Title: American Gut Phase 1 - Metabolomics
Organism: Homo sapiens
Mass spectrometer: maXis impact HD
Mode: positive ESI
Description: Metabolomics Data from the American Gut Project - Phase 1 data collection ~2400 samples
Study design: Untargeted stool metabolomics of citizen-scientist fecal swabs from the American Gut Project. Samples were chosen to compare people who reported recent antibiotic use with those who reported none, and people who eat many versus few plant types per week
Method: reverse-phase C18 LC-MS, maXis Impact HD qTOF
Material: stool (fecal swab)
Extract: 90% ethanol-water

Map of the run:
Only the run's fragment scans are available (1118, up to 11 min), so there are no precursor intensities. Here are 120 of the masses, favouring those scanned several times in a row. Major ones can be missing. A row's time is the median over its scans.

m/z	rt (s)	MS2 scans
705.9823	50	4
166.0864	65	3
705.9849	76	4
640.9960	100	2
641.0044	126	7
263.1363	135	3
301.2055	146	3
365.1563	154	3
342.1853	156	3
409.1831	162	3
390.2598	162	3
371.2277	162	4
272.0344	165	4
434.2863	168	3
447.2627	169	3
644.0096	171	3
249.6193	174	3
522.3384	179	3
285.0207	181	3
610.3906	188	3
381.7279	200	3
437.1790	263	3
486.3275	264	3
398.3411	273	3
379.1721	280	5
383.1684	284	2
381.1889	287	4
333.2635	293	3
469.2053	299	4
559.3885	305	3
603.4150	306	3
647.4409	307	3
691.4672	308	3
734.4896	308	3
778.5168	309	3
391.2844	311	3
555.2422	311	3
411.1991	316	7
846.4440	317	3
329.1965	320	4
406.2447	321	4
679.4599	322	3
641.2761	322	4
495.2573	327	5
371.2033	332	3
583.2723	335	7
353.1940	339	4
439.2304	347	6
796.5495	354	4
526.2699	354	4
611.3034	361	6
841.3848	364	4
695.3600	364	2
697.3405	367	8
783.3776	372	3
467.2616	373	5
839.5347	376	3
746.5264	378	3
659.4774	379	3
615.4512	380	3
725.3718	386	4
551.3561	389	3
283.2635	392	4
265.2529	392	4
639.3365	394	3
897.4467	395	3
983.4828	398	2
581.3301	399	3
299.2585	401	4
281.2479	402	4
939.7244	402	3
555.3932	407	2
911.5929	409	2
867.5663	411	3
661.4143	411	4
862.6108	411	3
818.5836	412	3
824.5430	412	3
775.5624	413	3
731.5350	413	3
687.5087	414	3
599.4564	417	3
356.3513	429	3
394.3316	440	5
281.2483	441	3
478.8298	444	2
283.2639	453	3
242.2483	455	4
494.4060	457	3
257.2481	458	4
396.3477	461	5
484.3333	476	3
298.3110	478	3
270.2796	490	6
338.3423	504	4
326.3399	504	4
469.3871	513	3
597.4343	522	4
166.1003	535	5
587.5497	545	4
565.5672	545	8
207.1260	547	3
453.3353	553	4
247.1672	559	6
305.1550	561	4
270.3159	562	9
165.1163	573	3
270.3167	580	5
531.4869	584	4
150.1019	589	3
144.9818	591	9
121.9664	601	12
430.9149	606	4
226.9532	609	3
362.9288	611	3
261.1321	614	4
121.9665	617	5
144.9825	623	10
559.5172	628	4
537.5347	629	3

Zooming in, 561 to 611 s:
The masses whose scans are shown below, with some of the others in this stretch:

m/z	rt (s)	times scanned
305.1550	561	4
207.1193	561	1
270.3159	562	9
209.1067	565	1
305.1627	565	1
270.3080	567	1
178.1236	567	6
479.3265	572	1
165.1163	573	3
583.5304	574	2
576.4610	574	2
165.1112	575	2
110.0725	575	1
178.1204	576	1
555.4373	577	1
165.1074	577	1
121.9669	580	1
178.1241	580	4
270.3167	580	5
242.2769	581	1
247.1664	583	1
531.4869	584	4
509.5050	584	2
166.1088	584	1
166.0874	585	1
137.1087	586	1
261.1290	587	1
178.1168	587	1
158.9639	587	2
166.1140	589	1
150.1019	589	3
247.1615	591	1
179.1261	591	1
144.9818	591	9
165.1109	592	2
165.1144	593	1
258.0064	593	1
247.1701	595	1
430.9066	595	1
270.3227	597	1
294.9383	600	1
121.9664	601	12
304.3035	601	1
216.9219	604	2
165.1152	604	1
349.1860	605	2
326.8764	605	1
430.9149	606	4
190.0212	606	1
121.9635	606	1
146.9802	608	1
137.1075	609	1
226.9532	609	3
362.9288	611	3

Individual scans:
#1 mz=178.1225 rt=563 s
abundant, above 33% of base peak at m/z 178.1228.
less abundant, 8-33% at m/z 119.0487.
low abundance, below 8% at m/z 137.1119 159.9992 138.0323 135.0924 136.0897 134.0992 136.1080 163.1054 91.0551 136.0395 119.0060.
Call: Ion formula C11H16NO+; adduct and structure open.

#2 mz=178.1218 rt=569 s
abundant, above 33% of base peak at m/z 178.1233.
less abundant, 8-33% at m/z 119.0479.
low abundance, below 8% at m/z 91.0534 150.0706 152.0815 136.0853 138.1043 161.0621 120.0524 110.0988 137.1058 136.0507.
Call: Ion formula probably C11H16NO+. A better scan would help confirm this.

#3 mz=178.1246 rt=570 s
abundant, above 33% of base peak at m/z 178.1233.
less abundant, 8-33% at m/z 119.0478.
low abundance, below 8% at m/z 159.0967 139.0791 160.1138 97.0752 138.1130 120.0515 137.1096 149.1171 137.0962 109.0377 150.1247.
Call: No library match. Formula: undetermined. Neutral losses: H2O to 160.1138. Fragments with one fitting formula: 137.0962 C9H13O+.

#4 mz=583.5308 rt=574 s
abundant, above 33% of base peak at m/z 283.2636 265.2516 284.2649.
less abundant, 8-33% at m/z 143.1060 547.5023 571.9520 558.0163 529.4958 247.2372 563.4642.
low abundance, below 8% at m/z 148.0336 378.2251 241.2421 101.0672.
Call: C36H71O5+; most likely C36H70O5 as [M+H]+. No structure assigned.
Candidates for C36H70O5 [M+H]+, with the chance of each:
12-(12-hydroxyoctadecanoyloxy)octadecanoic acid, CCCCCCC(O)CCCCCCCCCCC(=O)OC(CCCCCC)CCCCCCCCCCC(=O)O, p=0.20
12-(7-hydroxyoctadecanoyloxy)octadecanoic acid, CCCCCCCCCCCC(O)CCCCCC(=O)OC(CCCCCC)CCCCCCCCCCC(=O)O, p=0.11
not listed, p=0.69
Peak formulas, by exact mass:
529.4958 C36H65O2+ loss of 3 H2O
283.2636 C18H35O2+
265.2516 C18H33O+
143.1060 C8H15O2+

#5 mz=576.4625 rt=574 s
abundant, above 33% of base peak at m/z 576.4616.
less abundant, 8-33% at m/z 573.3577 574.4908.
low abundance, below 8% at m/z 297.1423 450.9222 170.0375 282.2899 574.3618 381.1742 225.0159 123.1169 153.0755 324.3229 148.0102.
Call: Ion formula probably C33H63NNaO5+. This ion alone may not settle the call.

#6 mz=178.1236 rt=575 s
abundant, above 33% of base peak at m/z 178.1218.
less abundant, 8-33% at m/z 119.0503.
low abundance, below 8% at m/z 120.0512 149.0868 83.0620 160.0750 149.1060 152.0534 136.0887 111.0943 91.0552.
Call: Ion formula C11H16NO+; adduct and structure open. A better scan would help confirm this.

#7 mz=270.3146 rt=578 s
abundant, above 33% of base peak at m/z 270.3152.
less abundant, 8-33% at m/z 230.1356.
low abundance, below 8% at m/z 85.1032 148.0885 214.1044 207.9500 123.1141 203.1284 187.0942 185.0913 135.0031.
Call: Ion formula probably C18H40N+. A better scan would help confirm this.

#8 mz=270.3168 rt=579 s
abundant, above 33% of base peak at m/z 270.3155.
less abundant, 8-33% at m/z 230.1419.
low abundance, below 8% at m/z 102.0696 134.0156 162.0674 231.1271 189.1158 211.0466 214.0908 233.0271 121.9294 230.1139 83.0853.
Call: Ion formula C18H40N+; adduct and structure open. A better scan would help confirm this.

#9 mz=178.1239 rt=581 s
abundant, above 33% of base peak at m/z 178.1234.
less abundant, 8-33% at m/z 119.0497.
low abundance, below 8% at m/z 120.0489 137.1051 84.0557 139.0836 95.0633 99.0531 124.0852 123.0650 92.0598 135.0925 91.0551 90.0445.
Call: Ion formula C11H16NO+; adduct and structure open. A better scan would help confirm this.

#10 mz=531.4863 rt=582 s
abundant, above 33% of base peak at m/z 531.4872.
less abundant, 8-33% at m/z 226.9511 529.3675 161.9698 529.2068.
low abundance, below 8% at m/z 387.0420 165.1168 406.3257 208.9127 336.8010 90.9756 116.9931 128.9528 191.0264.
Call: Ion formula probably C32H64N2NaO2+. This ion alone may not settle the call.

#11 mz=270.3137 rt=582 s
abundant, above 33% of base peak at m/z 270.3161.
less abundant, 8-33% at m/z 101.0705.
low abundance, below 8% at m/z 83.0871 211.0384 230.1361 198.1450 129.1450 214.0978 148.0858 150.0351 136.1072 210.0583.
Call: Ion formula probably C18H40N+. A better scan would help confirm this.

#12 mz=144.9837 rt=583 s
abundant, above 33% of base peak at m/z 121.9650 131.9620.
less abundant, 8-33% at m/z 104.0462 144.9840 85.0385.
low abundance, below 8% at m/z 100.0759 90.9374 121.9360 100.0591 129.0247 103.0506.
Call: Ion formula probably C5H2N2NaS+. A better scan would help confirm this. Much of the strong signal is not assigned to this ion.

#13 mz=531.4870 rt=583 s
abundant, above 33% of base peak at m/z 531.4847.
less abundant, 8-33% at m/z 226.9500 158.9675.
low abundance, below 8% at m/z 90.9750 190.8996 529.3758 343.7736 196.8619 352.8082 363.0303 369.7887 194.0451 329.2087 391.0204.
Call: Ion formula probably C32H64N2NaO2+. This ion alone may not settle the call.

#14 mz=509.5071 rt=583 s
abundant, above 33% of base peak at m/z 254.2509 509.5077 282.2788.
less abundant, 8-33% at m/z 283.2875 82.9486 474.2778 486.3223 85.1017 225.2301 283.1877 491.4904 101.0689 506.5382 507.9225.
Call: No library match. Formula: undetermined. Fragments with one fitting formula: 85.1017 C6H13+.

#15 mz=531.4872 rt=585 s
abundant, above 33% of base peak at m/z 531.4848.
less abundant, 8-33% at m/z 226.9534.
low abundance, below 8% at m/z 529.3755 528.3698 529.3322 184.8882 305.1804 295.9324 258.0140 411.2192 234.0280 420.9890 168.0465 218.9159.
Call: Ion formula C32H64N2NaO2+; adduct and structure open. This ion alone may not settle the call.

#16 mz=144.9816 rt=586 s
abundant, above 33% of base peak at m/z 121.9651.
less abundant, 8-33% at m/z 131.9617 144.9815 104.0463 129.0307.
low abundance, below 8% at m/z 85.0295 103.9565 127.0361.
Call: Likely inorganic or metal-containing ion.

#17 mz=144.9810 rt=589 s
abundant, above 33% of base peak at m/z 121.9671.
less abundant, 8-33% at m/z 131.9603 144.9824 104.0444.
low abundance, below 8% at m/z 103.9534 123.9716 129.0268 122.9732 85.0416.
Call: Likely inorganic or metal-containing ion.

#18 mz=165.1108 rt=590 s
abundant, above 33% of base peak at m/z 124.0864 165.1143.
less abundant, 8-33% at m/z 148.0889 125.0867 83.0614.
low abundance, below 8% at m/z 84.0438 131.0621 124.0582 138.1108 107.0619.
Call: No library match. Formula: undetermined.

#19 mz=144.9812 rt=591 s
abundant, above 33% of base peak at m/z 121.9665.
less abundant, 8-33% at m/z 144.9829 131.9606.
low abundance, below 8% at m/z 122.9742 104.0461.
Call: Likely inorganic or metal-containing ion.

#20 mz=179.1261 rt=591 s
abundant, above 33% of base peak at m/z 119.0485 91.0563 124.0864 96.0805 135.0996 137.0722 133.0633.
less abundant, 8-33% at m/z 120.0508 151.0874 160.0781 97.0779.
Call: Ion formula C11H16NO+; adduct and structure open. The selected precursor is its M+1 isotope peak.

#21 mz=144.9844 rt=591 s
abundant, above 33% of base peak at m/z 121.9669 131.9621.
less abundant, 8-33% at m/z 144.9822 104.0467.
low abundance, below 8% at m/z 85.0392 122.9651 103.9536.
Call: Likely inorganic or metal-containing ion. A better scan would help confirm this.

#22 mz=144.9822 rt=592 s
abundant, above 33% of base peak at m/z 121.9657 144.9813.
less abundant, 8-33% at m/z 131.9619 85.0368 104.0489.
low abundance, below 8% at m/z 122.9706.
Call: Likely inorganic or metal-containing ion.

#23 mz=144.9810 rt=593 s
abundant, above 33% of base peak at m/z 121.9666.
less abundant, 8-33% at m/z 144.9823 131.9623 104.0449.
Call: Ion formula probably C2H7ClO3P+. A better scan would help confirm this. Much of the strong signal is not assigned to this ion.

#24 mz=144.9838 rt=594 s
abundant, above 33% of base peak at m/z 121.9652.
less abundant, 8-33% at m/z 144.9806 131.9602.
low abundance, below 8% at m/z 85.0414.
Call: Ion formula probably C5H2N2NaS+. A better scan would help confirm this. Much of the strong signal is not assigned to this ion.

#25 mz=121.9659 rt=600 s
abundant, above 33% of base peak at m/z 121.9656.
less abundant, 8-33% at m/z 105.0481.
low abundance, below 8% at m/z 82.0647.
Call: Likely inorganic or metal-containing ion. A better scan would help confirm this.

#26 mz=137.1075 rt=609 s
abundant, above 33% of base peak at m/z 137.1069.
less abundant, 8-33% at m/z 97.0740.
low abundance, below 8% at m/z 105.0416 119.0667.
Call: C8H13N2+; most likely C8H12N2 as [M+H]+. No structure assigned.

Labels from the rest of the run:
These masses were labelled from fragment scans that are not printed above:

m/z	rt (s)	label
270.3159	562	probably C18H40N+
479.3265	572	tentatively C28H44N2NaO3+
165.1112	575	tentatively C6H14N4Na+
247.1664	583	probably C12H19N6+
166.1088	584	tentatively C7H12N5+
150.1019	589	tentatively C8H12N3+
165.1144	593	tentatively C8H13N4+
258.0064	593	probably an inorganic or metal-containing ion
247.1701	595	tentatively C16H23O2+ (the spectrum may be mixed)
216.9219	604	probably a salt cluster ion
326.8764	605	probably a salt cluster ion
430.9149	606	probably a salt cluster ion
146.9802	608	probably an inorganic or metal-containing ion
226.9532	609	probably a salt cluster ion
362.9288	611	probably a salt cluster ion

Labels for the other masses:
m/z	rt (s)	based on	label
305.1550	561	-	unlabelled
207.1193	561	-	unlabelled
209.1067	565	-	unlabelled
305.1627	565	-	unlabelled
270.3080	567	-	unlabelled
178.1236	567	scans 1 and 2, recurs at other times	probably C11H16NO+ (perhaps background, or a peak's tail)
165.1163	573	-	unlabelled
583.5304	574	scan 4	probably C36H70O5 [M+H]+
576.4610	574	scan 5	tentatively C33H63NNaO5+
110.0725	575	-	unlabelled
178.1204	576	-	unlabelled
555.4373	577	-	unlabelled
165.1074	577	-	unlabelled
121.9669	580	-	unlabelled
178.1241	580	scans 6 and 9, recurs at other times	probably C11H16NO+ (perhaps background, or a peak's tail)
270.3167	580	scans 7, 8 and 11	tentatively C18H40N+
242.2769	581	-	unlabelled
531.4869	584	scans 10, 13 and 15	tentatively C32H64N2NaO2+
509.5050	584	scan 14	unlabelled
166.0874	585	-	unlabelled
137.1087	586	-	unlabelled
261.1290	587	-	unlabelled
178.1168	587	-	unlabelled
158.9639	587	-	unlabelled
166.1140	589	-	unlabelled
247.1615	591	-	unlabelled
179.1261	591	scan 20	perhaps an isotope peak of C11H16NO+
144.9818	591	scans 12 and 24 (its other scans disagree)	tentatively C5H2N2NaS+ (the spectrum may be mixed)
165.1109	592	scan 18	unlabelled
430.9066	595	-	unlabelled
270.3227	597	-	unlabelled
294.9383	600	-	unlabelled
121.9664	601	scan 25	probably an inorganic or metal-containing ion
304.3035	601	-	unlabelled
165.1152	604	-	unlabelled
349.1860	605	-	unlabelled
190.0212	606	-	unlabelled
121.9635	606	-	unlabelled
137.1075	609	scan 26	probably C8H12N2 [M+H]+